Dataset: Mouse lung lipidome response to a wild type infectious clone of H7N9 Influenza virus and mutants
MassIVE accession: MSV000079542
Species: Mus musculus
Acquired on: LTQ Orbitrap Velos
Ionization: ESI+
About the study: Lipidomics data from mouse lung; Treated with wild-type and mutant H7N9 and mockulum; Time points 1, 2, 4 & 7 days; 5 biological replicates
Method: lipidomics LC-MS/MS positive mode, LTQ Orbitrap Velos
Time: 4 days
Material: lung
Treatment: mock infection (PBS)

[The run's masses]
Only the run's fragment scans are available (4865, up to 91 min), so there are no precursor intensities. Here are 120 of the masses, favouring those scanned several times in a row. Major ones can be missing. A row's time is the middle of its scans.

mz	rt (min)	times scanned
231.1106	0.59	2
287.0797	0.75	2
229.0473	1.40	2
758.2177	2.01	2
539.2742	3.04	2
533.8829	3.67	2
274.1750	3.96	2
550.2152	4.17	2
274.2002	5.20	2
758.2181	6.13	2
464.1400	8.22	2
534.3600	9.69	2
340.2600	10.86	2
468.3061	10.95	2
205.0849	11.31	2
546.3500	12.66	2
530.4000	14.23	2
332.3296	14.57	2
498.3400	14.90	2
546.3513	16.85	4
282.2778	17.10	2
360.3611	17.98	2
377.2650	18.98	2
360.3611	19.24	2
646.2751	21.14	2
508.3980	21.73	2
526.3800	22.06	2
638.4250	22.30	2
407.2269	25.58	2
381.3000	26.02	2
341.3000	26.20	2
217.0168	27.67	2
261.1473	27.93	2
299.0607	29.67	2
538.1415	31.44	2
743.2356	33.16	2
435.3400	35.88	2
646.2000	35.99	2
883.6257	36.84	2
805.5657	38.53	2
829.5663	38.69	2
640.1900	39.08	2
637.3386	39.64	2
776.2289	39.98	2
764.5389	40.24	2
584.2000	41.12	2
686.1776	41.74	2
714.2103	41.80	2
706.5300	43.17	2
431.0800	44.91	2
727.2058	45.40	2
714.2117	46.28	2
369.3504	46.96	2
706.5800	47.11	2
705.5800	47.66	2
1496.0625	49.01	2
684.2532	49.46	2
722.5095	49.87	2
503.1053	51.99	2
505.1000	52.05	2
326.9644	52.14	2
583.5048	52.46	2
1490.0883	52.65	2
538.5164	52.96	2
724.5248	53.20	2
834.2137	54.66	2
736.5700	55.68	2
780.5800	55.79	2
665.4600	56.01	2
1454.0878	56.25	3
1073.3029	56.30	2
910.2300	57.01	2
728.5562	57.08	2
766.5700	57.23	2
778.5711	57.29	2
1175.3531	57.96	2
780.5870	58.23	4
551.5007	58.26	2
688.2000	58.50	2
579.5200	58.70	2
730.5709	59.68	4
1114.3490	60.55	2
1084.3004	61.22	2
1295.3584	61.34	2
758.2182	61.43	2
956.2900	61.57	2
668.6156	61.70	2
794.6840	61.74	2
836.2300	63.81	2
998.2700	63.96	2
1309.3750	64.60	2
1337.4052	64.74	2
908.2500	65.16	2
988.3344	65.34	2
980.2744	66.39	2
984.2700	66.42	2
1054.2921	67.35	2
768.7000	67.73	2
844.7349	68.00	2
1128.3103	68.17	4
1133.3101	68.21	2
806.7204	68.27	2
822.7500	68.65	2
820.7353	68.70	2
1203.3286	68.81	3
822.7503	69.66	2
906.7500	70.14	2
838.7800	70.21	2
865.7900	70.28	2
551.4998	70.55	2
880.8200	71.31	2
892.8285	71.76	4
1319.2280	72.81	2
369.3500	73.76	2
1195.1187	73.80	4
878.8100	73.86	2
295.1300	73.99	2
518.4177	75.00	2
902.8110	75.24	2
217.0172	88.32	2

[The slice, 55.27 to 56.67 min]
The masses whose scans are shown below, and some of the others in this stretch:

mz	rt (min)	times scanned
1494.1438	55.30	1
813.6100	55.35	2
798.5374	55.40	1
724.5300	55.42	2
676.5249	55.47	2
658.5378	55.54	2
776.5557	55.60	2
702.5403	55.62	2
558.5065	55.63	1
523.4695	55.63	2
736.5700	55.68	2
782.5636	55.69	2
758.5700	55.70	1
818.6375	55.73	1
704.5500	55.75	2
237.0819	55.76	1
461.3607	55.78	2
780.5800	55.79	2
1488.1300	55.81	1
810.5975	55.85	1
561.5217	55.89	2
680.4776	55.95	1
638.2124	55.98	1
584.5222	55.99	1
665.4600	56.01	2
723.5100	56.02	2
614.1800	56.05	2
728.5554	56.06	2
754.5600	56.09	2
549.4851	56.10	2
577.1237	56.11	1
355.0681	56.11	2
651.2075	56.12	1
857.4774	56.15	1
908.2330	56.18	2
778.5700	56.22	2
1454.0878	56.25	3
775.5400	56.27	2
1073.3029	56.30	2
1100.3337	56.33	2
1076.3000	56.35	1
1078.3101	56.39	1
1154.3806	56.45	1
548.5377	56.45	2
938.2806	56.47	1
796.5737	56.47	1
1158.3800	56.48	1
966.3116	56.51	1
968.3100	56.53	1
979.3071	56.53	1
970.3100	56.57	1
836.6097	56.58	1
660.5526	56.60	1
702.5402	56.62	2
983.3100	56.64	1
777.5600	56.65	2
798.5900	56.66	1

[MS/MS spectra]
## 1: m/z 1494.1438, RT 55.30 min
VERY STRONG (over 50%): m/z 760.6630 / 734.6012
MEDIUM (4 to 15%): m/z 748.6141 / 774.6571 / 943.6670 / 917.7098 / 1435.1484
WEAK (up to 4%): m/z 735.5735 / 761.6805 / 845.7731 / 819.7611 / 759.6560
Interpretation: Best ion formula, uncertain: C80H164N2NaO16P2+. Another ion of the same compound would help confirm this. Much of the strong signal is not assigned to this ion.

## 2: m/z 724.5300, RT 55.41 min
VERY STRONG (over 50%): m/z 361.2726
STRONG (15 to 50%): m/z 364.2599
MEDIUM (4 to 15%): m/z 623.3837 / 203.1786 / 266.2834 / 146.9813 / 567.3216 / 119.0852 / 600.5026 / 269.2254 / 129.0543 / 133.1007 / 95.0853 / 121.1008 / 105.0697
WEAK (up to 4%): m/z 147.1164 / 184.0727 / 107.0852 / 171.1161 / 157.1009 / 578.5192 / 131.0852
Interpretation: Tentative formulas, best first: C41H74NO9+ 0.65; C39H75NNaO9+ 0.20. If right, neutral C41H73NO9, [M+H]+. Assuming C41H74NO9+: assigned product ions: 361.2726 C23H37O3+, 269.2254 C20H29+, 266.2834 C18H36N+, 203.1786 C15H23+, 133.1007 C10H13+, 129.0543 C6H9O3+, 121.1008 C9H13+, 119.0852 C9H11+, 105.0697 C8H9+, 95.0853 C7H11+. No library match.

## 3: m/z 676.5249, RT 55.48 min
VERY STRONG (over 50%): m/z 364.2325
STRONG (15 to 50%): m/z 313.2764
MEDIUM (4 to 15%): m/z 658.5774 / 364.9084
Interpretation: Best ion formula, uncertain: C37H75NO7P+.

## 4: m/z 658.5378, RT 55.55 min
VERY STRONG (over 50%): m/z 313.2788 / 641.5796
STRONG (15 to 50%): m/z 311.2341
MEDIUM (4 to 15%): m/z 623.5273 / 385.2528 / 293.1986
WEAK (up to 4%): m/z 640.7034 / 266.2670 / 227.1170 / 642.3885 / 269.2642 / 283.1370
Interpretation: Best ion formula, uncertain: C41H72NO5+. A better scan would help confirm this.

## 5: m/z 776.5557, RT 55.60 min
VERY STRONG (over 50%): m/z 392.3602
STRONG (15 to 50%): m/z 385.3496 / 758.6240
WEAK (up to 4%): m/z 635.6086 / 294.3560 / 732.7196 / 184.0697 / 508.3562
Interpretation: Ion formula C45H79NO7P+; adduct and structure open. A better scan would help confirm this.

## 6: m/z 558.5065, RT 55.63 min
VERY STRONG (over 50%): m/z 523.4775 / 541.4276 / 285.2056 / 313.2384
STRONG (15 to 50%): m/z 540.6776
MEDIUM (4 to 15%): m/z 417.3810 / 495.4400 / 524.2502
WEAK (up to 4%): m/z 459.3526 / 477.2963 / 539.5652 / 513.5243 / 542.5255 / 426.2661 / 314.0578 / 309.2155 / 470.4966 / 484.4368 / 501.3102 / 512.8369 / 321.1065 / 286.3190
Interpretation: Best ion formula, uncertain: C33H68NO5+.

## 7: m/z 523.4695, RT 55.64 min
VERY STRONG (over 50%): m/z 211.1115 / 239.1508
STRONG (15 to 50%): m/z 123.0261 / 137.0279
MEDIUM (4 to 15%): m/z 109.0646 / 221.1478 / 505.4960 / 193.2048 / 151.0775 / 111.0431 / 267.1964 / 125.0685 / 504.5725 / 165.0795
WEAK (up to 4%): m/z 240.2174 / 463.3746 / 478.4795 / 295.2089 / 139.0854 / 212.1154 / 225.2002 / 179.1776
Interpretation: Ion formula C33H63O4+; adduct and structure open. A better scan would help confirm this.

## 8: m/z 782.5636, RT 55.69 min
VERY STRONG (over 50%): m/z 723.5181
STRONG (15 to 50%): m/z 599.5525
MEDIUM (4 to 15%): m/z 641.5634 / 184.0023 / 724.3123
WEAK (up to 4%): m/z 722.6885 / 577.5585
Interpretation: Best ion formula, uncertain: C42H82NNaO8P+. Confidence 0.66.
Peak assignments:
  641.5634 C39H78O4P+
  599.5525 C37H76O3P+

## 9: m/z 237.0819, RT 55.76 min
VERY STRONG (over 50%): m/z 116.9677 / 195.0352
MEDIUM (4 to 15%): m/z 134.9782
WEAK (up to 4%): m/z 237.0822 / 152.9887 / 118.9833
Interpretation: Reads as inorganic or metal-containing ion. Confidence 0.93.

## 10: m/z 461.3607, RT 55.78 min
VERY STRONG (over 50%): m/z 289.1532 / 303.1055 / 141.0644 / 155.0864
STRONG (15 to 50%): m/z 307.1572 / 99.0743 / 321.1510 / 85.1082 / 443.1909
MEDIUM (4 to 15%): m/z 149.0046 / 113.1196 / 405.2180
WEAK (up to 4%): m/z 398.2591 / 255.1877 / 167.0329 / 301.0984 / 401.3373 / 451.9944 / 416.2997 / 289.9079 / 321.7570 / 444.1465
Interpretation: Ion formula C29H49O4+; adduct and structure open. A better scan would help confirm this. Much of the strong signal is not assigned to this ion.

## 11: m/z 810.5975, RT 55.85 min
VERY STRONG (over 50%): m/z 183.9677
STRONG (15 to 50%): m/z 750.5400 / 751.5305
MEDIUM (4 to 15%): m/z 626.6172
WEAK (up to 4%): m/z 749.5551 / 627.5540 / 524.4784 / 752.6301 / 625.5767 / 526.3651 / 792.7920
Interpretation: Best ion formula, uncertain: C46H85NO8P+. A better scan would help confirm this. Much of the strong signal is not assigned to this ion.

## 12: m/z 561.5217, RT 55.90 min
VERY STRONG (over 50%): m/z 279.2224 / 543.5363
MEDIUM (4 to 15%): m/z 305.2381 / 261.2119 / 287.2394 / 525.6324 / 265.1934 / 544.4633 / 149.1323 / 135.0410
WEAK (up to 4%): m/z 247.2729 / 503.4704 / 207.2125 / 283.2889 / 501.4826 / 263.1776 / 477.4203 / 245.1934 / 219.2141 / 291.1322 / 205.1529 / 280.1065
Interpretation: Best ion formula, uncertain: C37H69O3+. A better scan would help confirm this. Much of the strong signal is not assigned to this ion.

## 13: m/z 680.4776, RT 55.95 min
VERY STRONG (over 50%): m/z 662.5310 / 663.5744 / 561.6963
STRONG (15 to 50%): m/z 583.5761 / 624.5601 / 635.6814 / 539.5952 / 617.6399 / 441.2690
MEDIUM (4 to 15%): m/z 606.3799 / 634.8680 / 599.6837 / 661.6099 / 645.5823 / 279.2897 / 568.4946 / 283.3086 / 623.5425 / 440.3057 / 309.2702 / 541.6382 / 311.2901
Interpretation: Best ion formula, uncertain: C42H67NO4P+. Another ion of the same compound would help confirm this. Much of the strong signal is not assigned to this ion.

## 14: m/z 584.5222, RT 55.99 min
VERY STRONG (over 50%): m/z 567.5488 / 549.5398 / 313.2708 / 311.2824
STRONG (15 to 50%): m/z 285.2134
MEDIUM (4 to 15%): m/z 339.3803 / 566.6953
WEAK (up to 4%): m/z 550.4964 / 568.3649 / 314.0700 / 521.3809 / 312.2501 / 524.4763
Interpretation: Best ion formula, uncertain: C35H70NO5+. Much of the strong signal is not assigned to this ion.

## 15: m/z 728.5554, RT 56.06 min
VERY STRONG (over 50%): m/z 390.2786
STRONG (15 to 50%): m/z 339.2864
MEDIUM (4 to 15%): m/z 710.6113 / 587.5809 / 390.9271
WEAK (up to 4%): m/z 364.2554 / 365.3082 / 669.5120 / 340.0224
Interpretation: Probably PE O-36:3, C41H78NO7P, as [M+H]+. A better scan would help confirm this. Confidence 0.80.
Peak assignments:
  390.2786 C27H36NO+

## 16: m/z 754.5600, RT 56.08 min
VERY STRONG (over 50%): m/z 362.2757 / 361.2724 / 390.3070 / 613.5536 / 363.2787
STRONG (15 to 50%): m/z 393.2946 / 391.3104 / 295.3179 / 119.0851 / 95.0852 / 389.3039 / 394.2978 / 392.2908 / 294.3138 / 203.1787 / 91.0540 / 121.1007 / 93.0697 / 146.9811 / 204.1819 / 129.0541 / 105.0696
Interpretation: By mass alone: 129.0541 C6H9O3+, 121.1007 C9H13+, 119.0851 C9H11+, 105.0696 C8H9+, 95.0852 C7H11+, 93.0697 C7H9+, 91.0540 C7H7+. Possible markers: 91.0540 (benzyl or tropylium). Formula: undetermined. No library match.

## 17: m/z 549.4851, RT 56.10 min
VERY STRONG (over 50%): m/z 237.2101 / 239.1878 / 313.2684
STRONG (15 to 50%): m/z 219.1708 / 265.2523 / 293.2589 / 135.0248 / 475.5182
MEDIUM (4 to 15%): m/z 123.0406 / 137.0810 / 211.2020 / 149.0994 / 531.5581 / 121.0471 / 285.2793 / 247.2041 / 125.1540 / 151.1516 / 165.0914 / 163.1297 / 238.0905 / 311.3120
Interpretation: Best ion formula, uncertain: C35H65O4+. Much of the strong signal is not assigned to this ion.

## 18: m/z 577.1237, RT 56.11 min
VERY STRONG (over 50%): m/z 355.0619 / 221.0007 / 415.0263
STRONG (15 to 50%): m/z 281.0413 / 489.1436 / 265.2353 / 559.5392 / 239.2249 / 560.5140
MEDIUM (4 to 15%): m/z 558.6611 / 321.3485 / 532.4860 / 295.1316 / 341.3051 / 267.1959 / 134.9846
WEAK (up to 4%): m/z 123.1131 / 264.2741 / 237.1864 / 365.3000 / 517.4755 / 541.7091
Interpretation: Reads as siloxane background ion. A better scan would help confirm this. Confidence 0.93.

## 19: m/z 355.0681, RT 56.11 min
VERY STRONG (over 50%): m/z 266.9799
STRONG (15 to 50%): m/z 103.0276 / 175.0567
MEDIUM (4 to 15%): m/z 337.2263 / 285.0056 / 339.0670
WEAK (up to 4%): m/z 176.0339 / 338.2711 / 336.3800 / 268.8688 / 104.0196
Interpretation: Reads as siloxane background ion. A better scan would help confirm this. Confidence 0.93.

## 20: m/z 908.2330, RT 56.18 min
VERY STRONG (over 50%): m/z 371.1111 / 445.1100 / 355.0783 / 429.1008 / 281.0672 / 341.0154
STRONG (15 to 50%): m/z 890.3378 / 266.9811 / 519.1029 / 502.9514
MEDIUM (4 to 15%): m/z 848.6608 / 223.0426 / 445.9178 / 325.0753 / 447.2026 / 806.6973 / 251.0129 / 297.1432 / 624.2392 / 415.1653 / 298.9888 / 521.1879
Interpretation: Reads as siloxane background ion. A better scan would help confirm this. Confidence 0.93.

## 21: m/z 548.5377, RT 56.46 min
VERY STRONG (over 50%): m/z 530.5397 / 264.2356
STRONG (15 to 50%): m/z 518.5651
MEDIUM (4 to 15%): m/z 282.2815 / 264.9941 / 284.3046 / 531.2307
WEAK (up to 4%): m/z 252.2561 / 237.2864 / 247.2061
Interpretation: Ion formula C36H70NO2+; adduct and structure open. A better scan would help confirm this. Much of the strong signal is not assigned to this ion.

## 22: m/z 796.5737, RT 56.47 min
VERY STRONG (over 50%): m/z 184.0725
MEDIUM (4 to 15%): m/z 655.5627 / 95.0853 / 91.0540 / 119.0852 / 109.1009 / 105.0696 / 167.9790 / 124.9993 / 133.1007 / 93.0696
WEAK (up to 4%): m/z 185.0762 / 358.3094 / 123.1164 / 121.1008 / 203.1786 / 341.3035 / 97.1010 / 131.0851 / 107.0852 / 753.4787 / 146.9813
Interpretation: By mass alone: 133.1007 C10H13+, 119.0852 C9H11+, 109.1009 C8H13+, 105.0696 C8H9+, 95.0853 C7H11+, 91.0540 C7H7+. Formula: undetermined. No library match.

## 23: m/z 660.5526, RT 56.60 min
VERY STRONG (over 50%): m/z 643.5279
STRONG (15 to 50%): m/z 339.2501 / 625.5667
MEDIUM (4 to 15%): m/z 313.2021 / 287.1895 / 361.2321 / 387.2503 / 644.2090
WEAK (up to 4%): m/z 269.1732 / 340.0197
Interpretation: Best ion formula, uncertain: C41H74NO5+. Confidence 0.74.
Peak assignments:
  643.5279 C41H71O5+
  313.2021 C20H27NO2+•
Candidates for C41H70O5 [M+NH4]+, with the chance of each:
  CCCCCCCCCCCCCCCCCOC(=O)CCC(C)C1CCC2C3C(=O)CC4CC(O)CCC4(C)C3CC(=O)C12C (in silico) 13%
  not listed 87%

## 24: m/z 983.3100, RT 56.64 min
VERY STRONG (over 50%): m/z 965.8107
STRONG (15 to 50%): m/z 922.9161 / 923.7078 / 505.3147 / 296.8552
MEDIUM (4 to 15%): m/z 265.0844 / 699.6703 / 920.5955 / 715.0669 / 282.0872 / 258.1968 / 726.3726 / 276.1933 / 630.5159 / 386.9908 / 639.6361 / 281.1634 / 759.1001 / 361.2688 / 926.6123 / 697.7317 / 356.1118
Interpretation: Best ion formula, uncertain: C46H56NaO22+. Much of the strong signal is not assigned to this ion.

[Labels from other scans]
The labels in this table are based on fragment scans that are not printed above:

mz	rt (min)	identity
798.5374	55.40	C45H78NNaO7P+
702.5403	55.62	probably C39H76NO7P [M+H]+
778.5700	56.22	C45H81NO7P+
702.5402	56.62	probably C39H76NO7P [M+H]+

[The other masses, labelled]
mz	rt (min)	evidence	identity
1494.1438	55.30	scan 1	tentatively C80H164N2NaO16P2+ (the spectrum may be mixed)
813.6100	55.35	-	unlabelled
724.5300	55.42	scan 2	unlabelled
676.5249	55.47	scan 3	tentatively C37H75NO7P+
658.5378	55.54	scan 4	tentatively C41H72NO5+
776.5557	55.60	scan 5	probably C45H79NO7P+
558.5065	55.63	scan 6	tentatively C33H68NO5+
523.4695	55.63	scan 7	probably C33H63O4+
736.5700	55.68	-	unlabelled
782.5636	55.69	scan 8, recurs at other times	tentatively C42H82NNaO8P+ (perhaps background, or a peak's tail)
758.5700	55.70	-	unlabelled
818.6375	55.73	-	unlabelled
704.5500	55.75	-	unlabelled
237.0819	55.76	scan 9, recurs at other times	probably an inorganic or metal-containing ion (perhaps background, or a peak's tail)
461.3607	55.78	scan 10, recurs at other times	probably C29H49O4+ (the spectrum may be mixed) (perhaps background, or a peak's tail)
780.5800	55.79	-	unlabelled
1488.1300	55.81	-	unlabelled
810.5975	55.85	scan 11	tentatively C46H85NO8P+ (the spectrum may be mixed)
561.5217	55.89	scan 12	tentatively C37H69O3+ (the spectrum may be mixed)
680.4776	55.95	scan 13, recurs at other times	tentatively C42H67NO4P+ (the spectrum may be mixed) (perhaps background, or a peak's tail)
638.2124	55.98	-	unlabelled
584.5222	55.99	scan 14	tentatively C35H70NO5+ (the spectrum may be mixed)
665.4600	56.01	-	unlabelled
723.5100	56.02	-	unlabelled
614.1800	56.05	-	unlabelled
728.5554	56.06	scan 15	likely PE O-36:3, C41H78NO7P [M+H]+
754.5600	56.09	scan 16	unlabelled
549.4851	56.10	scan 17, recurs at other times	tentatively C35H65O4+ (the spectrum may be mixed) (perhaps background, or a peak's tail)
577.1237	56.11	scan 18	probably a siloxane background ion
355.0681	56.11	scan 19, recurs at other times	probably a siloxane background ion (perhaps background, or a peak's tail)
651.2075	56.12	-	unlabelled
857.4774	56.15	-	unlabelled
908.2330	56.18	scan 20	probably a siloxane background ion
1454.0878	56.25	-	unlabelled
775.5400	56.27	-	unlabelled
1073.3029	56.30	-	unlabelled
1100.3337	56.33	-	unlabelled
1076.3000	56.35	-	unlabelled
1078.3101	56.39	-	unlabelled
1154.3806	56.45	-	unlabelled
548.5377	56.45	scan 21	probably C36H70NO2+ (the spectrum may be mixed)
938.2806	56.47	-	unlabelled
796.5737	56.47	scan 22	unlabelled
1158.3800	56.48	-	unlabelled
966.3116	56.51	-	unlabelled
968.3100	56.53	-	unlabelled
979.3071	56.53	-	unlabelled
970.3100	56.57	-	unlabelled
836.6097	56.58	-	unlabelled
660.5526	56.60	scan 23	tentatively C41H74NO5+
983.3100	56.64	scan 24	tentatively C46H56NaO22+ (the spectrum may be mixed)
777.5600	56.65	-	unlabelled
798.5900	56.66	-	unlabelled